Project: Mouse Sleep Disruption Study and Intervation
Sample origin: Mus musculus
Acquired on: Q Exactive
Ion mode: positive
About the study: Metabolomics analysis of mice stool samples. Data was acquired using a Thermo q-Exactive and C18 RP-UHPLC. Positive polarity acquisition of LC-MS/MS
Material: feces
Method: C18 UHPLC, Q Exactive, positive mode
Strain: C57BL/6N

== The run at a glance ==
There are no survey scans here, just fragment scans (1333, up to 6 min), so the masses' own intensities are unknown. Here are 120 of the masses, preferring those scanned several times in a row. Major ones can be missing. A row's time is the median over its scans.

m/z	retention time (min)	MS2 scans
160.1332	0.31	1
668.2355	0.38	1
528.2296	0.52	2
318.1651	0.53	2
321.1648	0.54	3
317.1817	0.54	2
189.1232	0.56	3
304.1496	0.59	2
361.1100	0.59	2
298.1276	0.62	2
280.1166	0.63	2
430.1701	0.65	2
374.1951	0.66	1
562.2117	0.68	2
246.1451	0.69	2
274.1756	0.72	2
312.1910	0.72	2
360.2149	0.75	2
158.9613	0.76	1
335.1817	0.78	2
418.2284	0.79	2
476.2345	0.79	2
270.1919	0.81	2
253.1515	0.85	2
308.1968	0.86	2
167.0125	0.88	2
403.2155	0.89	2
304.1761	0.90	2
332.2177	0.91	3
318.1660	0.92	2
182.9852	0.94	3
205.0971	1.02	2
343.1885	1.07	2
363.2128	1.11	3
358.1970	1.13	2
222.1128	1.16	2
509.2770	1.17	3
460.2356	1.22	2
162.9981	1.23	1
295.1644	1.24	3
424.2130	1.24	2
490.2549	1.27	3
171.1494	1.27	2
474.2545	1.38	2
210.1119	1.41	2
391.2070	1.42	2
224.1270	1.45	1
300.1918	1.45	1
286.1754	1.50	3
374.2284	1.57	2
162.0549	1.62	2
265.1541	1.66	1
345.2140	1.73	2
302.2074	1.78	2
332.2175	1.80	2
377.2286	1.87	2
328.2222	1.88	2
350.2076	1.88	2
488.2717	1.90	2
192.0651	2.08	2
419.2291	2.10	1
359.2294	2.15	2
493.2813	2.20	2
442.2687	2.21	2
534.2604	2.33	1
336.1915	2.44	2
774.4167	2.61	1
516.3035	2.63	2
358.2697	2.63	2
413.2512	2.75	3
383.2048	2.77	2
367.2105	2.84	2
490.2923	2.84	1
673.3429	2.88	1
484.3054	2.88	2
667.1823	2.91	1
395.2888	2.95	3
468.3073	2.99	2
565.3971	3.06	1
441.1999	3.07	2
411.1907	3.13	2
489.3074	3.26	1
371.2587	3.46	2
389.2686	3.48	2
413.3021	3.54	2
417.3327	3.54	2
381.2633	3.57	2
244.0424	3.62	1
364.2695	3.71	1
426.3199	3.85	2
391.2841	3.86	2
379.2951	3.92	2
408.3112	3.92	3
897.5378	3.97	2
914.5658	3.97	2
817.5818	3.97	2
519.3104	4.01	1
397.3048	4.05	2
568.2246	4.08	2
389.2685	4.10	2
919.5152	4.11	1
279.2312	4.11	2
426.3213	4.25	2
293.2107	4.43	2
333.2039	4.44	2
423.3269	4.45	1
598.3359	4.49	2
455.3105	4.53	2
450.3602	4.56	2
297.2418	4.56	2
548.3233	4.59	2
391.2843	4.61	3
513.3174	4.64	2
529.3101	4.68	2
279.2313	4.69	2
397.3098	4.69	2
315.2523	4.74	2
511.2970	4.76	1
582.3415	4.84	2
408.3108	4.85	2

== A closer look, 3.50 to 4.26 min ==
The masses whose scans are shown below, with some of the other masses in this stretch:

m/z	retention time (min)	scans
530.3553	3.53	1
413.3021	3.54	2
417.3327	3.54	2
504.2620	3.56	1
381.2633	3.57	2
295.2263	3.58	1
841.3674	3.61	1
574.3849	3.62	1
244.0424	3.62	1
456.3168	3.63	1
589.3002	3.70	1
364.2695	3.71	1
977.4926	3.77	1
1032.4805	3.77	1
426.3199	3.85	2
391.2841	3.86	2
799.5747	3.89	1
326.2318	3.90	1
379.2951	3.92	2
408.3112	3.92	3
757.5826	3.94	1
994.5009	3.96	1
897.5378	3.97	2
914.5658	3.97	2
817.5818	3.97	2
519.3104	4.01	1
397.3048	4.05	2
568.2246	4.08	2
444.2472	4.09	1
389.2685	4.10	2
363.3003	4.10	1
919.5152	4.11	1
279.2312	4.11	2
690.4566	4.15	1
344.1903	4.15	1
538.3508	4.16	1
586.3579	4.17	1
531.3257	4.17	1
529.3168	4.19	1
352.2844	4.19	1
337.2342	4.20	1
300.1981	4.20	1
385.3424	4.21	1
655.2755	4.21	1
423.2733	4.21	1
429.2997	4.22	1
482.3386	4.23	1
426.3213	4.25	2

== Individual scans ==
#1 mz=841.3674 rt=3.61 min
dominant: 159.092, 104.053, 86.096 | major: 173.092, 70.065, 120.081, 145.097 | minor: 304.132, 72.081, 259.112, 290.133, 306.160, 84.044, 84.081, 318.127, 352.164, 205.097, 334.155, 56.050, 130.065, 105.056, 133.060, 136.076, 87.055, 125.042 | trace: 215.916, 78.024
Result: Ion formula probably C43H53N8O8S+.
Peak assignments: 290.133 = C15H20N3OS+; 173.092 = C7H13N2O3+; 159.092 = C10H11N2+; 145.097 = C6H13N2O2+; 136.076 = C8H10NO+; 133.060 = C4H9N2O3+; 130.065 = C9H8N+; 125.042 = C7H9S+; 104.053 = C4H10NS+; 87.055 = C3H7N2O+; 86.096 = C5H12N+; 84.081 = C5H10N+; 84.044 = C4H6NO+; 72.081 = C4H10N+; 70.065 = C4H8N+; 56.050 = C3H6N+

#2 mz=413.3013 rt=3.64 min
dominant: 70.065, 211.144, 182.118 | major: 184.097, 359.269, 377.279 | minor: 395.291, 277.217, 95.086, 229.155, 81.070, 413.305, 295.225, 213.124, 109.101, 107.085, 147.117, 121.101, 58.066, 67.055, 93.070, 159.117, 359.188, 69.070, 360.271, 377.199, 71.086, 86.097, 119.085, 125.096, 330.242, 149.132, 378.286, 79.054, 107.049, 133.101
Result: Ion formula probably C22H41N2O5+.
Peak assignments: 413.305 = C22H41N2O5+ precursor; 395.291 = C22H39N2O4+ (loss of H2O); 377.279 = C22H37N2O3+ (loss of 2 H2O); 359.269 = C22H35N2O2+ (loss of 3 H2O); 330.242 = C21H32NO2+; 295.225 = C18H31O3+; 277.217 = C18H29O2+; 229.155 = C11H21N2O3+; 213.124 = C10H17N2O3+; 211.144 = C11H19N2O2+; 184.097 = C9H14NO3+; 182.118 = C10H16NO2+; 159.117 = C12H15+; 149.132 = C11H17+; 147.117 = C11H15+; 133.101 = C10H13+; 125.096 = C8H13O+; 121.101 = C9H13+; 119.085 = C9H11+; 109.101 = C8H13+; 107.085 = C8H11+; 107.049 = C7H7O+; 95.086 = C7H11+; 93.070 = C7H9+; 86.097 = C5H12N+; 81.070 = C6H9+; 79.054 = C6H7+; 71.086 = C5H11+; 70.065 = C4H8N+; 69.070 = C5H9+; 67.055 = C5H7+; 58.066 = C3H8N+

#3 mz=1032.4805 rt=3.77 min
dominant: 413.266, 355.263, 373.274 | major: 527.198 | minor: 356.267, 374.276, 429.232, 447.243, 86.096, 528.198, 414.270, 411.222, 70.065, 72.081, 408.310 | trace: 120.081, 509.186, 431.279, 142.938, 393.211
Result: Low-mass fragments fit 86.096 C5H12N+, 72.081 C4H10N+, 70.065 C4H8N+.

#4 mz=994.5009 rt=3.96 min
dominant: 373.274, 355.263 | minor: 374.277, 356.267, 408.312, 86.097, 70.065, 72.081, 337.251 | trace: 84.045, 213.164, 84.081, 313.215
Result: Low-mass fragments fit 86.097 C5H12N+, 72.081 C4H10N+, 70.065 C4H8N+.

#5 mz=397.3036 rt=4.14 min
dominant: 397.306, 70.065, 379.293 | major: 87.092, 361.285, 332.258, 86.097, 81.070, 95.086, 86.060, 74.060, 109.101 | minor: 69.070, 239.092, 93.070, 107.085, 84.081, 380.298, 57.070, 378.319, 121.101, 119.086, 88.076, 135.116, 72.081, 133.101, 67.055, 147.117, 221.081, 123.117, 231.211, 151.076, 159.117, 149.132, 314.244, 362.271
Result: Ion formula probably C22H41N2O4+.
Peak assignments: 397.306 = C22H41N2O4+ precursor; 361.285 = C22H37N2O2+ (loss of 2 H2O); 332.258 = C21H34NO2+; 231.211 = C17H27+; 159.117 = C12H15+; 151.076 = C9H11O2+; 149.132 = C11H17+; 147.117 = C11H15+; 135.116 = C10H15+; 133.101 = C10H13+; 123.117 = C9H15+; 121.101 = C9H13+; 119.086 = C9H11+; 109.101 = C8H13+; 107.085 = C8H11+; 95.086 = C7H11+; 93.070 = C7H9+; 88.076 = C4H10NO+; 87.092 = C4H11N2+; 86.097 = C5H12N+; 86.060 = C4H8NO+; 84.081 = C5H10N+; 81.070 = C6H9+; 74.060 = C3H8NO+; 72.081 = C4H10N+; 70.065 = C4H8N+; 69.070 = C5H9+; 67.055 = C5H7+; 57.070 = C4H9+

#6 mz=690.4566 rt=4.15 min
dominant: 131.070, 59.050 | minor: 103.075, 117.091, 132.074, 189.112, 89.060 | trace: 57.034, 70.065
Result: Candidate ion formulas, none certain: C39H64NO9+ 0.69. Top candidate: [M+H]+ of C39H63NO9. Under C39H64NO9+: peaks explained: 189.112 C9H17O4+, 131.070 C6H11O3+, 117.091 C6H13O2+, 103.075 C5H11O2+, 59.050 C3H7O+.

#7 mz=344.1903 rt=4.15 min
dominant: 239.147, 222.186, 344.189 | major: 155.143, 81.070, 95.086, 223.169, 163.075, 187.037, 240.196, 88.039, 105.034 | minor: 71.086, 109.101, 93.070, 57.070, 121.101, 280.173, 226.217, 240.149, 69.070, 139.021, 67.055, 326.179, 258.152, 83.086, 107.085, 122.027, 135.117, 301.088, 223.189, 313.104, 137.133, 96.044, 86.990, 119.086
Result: C17H30NO4S+; most likely C17H29NO4S as [M+H]+. No structure assigned. Likely class: Carboxylic acids and derivatives.
Peak assignments: 344.189 = C17H30NO4S+ precursor; 326.179 = C17H28NO3S+ (loss of H2O); 280.173 = C16H26NOS+ (loss of CH2O2 + H2O); 258.152 = C13H24NO2S+ (loss of C4H6O2); 240.196 = C14H26NO2+; 239.147 = C14H23OS+; 226.217 = C14H28NO+; 223.169 = C14H23O2+; 222.186 = C14H24NO+; 163.075 = C10H11O2+; 155.143 = C10H19O+; 139.021 = C7H7OS+; 137.133 = C10H17+; 135.117 = C10H15+; 122.027 = C3H8NO2S+; 121.101 = C9H13+; 119.086 = C9H11+; 109.101 = C8H13+; 107.085 = C8H11+; 105.034 = C7H5O+; 96.044 = C5H6NO+; 95.086 = C7H11+; 93.070 = C7H9+; 88.039 = C3H6NO2+; 86.990 = C3H3OS+; 83.086 = C6H11+; 81.070 = C6H9+; 71.086 = C5H11+; 69.070 = C5H9+; 67.055 = C5H7+; 57.070 = C4H9+

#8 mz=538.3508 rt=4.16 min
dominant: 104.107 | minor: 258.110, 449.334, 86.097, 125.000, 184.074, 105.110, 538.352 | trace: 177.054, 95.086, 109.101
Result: A weak lead: LPC 18:1;O, C26H52NO8P, [M+H]+.
Peak assignments: 538.352 = C26H53NO8P+ precursor; 258.110 = C8H21NO6P+; 184.074 = C5H15NO4P+; 177.054 = C10H9O3+; 125.000 = C2H6O4P+; 104.107 = C5H14NO+; 86.097 = C5H12N+

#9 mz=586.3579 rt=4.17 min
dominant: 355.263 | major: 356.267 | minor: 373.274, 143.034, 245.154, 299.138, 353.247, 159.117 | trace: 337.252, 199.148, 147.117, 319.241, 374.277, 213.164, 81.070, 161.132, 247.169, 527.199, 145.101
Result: C30H52NO10+; most likely C30H48O10 as [M+NH4]+. No structure assigned. Some main peaks are unassigned, so the spectrum may be mixed.

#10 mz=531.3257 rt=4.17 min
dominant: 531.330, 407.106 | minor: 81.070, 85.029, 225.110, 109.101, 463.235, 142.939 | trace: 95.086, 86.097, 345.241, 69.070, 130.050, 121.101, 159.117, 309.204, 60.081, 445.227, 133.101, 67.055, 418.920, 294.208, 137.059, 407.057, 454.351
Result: Low-mass fragments fit 109.101 C8H13+, 95.086 C7H11+, 86.097 C5H12N+, 85.029 C4H5O2+, 81.070 C6H9+.

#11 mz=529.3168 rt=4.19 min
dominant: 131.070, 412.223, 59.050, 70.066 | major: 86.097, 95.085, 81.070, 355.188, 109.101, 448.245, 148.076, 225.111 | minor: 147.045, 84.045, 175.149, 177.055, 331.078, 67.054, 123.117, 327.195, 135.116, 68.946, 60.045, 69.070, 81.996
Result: Low-mass fragments fit 135.116 C10H15+, 123.117 C9H15+, 109.101 C8H13+, 95.085 C7H11+, 86.097 C5H12N+, 84.045 C4H6NO+, 81.070 C6H9+, 70.066 C4H8N+, 69.070 C5H9+, 67.054 C5H7+, 60.045 C2H6NO+, 59.050 C3H7O+.

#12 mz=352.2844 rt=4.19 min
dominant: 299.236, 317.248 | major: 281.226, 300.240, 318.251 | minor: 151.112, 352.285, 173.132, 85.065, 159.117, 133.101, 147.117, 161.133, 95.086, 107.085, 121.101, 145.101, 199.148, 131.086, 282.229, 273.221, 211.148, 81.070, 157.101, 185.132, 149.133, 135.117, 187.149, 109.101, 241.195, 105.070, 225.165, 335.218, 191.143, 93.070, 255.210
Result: C21H38NO3+; most likely C21H34O3 as [M+NH4]+. No structure assigned. Likely class: Steroids and steroid derivatives.
Structure candidates for C21H34O3 [M+NH4]+, most likely first: 5alpha-pregnan-3alpha,11beta-diol-20-one, CC(=O)C1CCC2C3CCC4CC(O)CCC4(C)C3C(O)CC12C: 0.14; CC(=O)C1CCC2C3CC(O)C4CC(O)CCC4(C)C3CCC12C: 0.10; 3alpha,12alpha-Dihydroxy-5beta-pregnan-20-one, CC(=O)C1CCC2C3CCC4CC(O)CCC4(C)C3CC(O)C12C: 0.04; CC(=O)C1(O)CCC2C3CCC4CC(O)CCC4(C)C3CCC21C: 0.04; something else: 0.68
Peak assignments: 352.285 = C21H38NO3+ precursor; 317.248 = C21H33O2+ (loss of H2O + NH3); 299.236 = C21H31O+ (loss of 2 H2O + NH3); 281.226 = C21H29+; 273.221 = C19H29O+; 255.210 = C19H27+; 241.195 = C18H25+; 191.143 = C13H19O+; 187.149 = C14H19+; 185.132 = C14H17+; 173.132 = C13H17+; 161.133 = C12H17+; 159.117 = C12H15+; 157.101 = C12H13+; 151.112 = C10H15O+; 149.133 = C11H17+; 147.117 = C11H15+; 145.101 = C11H13+; 135.117 = C10H15+; 133.101 = C10H13+; 131.086 = C10H11+; 121.101 = C9H13+; 109.101 = C8H13+; 107.085 = C8H11+; 105.070 = C8H9+; 95.086 = C7H11+; 93.070 = C7H9+; 85.065 = C5H9O+; 81.070 = C6H9+

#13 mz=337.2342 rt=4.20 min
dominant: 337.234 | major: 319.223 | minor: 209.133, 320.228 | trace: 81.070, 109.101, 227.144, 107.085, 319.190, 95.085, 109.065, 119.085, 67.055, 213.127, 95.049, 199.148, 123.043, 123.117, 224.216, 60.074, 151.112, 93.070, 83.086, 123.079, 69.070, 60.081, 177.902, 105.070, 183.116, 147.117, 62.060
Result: C18H34NaO4+; most likely C18H34O4 as [M+Na]+. No structure assigned. A better scan would help confirm this.
Peak assignments: 337.234 = C18H34NaO4+ precursor; 319.223 = C18H32NaO3+ (loss of H2O); 199.148 = C15H19+; 151.112 = C10H15O+; 123.117 = C9H15+; 123.043 = C7H7O2+; 119.085 = C9H11+; 109.101 = C8H13+; 109.065 = C7H9O+; 107.085 = C8H11+; 95.085 = C7H11+; 95.049 = C6H7O+; 81.070 = C6H9+; 67.055 = C5H7+

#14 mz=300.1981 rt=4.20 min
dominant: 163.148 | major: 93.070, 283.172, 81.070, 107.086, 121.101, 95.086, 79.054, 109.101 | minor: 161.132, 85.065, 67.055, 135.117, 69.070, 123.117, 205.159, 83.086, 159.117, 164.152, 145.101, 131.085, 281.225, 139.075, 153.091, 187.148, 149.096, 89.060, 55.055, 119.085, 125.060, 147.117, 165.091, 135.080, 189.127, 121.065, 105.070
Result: Ion formula C16H30NO2S+; adduct and structure open.
Peak assignments: 283.172 = C16H27O2S+ (loss of NH3); 205.159 = C14H21O+; 189.127 = C13H17O+; 187.148 = C14H19+; 165.091 = C10H13O2+; 163.148 = C12H19+; 161.132 = C12H17+; 159.117 = C12H15+; 153.091 = C9H13O2+; 149.096 = C10H13O+; 147.117 = C11H15+; 145.101 = C11H13+; 139.075 = C8H11O2+; 135.117 = C10H15+; 135.080 = C9H11O+; 131.085 = C10H11+; 125.060 = C7H9O2+; 123.117 = C9H15+; 121.101 = C9H13+; 121.065 = C8H9O+; 119.085 = C9H11+; 109.101 = C8H13+; 107.086 = C8H11+; 105.070 = C8H9+; 95.086 = C7H11+; 93.070 = C7H9+; 85.065 = C5H9O+; 83.086 = C6H11+; 81.070 = C6H9+; 79.054 = C6H7+; 69.070 = C5H9+; 67.055 = C5H7+; 55.055 = C4H7+

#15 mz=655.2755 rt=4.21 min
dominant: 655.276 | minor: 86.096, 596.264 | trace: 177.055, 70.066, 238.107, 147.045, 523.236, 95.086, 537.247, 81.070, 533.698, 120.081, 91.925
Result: Ion formula probably C36H39N4O8+.
Peak assignments: 655.276 = C36H39N4O8+ precursor; 523.236 = C31H31N4O4+; 238.107 = C12H16NO4+; 177.055 = C10H9O3+; 147.045 = C9H7O2+; 95.086 = C7H11+; 86.096 = C5H12N+; 81.070 = C6H9+; 70.066 = C4H8N+

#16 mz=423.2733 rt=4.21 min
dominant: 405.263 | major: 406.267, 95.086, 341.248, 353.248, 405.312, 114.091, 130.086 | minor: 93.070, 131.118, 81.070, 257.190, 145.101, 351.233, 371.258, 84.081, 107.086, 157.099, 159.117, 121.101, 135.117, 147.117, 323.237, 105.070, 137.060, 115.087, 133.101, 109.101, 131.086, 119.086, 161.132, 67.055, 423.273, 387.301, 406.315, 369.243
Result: Mass differences fit H2O to 405.263. Low-mass fragments fit 161.132 C12H17+, 159.117 C12H15+, 147.117 C11H15+, 145.101 C11H13+, 135.117 C10H15+, 133.101 C10H13+, 131.086 C10H11+, 121.101 C9H13+, 119.086 C9H11+, 115.087 C5H11N2O+, 109.101 C8H13+, 107.086 C8H11+, 105.070 C8H9+, 95.086 C7H11+, 93.070 C7H9+, 84.081 C5H10N+, 81.070 C6H9+, 67.055 C5H7+.

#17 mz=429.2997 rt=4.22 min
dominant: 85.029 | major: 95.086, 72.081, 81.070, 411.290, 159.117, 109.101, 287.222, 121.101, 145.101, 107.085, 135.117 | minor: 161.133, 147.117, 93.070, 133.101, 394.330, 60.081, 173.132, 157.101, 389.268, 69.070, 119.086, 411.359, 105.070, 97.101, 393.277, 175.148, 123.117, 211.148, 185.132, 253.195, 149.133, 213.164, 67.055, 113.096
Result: Ion formula C27H41O4+; adduct and structure open.
Peak assignments: 411.290 = C27H39O3+ (loss of H2O); 393.277 = C27H37O2+ (loss of 2 H2O); 389.268 = C24H37O4+ (loss of C3H4); 287.222 = C16H31O4+; 253.195 = C19H25+; 213.164 = C16H21+; 211.148 = C16H19+; 185.132 = C14H17+; 175.148 = C13H19+; 173.132 = C13H17+; 161.133 = C12H17+; 159.117 = C12H15+; 157.101 = C12H13+; 149.133 = C11H17+; 147.117 = C11H15+; 145.101 = C11H13+; 135.117 = C10H15+; 133.101 = C10H13+; 123.117 = C9H15+; 121.101 = C9H13+; 119.086 = C9H11+; 113.096 = C7H13O+; 109.101 = C8H13+; 107.085 = C8H11+; 105.070 = C8H9+; 97.101 = C7H13+; 95.086 = C7H11+; 93.070 = C7H9+; 85.029 = C4H5O2+; 81.070 = C6H9+; 69.070 = C5H9+; 67.055 = C5H7+

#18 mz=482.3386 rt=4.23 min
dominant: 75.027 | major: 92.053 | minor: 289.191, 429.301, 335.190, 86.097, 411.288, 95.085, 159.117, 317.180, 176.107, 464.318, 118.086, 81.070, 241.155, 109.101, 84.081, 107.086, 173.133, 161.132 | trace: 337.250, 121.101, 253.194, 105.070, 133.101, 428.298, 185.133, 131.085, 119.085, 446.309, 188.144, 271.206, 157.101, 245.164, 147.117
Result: Low-mass fragments fit 173.133 C13H17+, 161.132 C12H17+, 159.117 C12H15+, 118.086 C5H12NO2+, 109.101 C8H13+, 107.086 C8H11+, 95.085 C7H11+, 86.097 C5H12N+, 84.081 C5H10N+, 81.070 C6H9+.

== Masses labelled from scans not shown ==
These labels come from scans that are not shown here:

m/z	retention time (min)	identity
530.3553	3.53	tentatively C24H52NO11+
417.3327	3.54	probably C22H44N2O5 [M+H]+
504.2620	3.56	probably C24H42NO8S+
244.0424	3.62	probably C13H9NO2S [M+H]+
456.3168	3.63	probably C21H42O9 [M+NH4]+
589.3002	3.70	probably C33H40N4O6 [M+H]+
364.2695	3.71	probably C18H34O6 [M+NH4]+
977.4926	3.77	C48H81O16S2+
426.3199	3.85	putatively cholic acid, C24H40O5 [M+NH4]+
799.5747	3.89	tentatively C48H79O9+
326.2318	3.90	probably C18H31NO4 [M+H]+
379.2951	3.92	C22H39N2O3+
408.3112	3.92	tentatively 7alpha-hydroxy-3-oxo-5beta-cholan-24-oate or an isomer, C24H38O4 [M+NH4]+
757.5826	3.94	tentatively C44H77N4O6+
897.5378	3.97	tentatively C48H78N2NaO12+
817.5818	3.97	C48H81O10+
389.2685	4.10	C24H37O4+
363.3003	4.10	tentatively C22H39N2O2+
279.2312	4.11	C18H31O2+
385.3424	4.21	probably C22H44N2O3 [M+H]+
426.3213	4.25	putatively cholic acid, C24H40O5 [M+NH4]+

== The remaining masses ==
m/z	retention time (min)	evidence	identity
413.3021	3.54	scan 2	tentatively C22H41N2O5+
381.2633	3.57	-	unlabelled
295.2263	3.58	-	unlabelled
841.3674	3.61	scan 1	tentatively C43H53N8O8S+
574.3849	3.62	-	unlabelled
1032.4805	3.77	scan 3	unlabelled
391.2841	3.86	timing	probably [M+H-H2O]+ of the molecule that gives 426.3199 (putatively cholic acid)
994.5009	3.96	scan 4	unlabelled
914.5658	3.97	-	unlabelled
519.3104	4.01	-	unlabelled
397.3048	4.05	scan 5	tentatively C22H41N2O4+
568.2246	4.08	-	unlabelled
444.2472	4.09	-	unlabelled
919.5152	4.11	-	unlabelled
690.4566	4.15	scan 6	unlabelled
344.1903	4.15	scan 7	probably C17H29NO4S [M+H]+
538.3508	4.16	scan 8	tentatively LPC 18:1;O, C26H52NO8P [M+H]+
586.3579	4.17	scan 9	probably C30H48O10 [M+NH4]+ (the spectrum may be mixed)
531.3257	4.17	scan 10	unlabelled
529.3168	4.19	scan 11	unlabelled
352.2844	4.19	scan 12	probably C21H34O3 [M+NH4]+
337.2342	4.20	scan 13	probably C18H34O4 [M+Na]+
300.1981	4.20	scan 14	C16H30NO2S+
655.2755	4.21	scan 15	tentatively C36H39N4O8+
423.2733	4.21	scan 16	unlabelled
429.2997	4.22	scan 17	C27H41O4+
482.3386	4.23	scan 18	unlabelled

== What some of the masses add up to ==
- At 3.85 min, 2 masses probably come from one molecule, putatively cholic acid (C24H40O5): 426.3199 [M+NH4]+ and 391.2841 [M+H-H2O]+.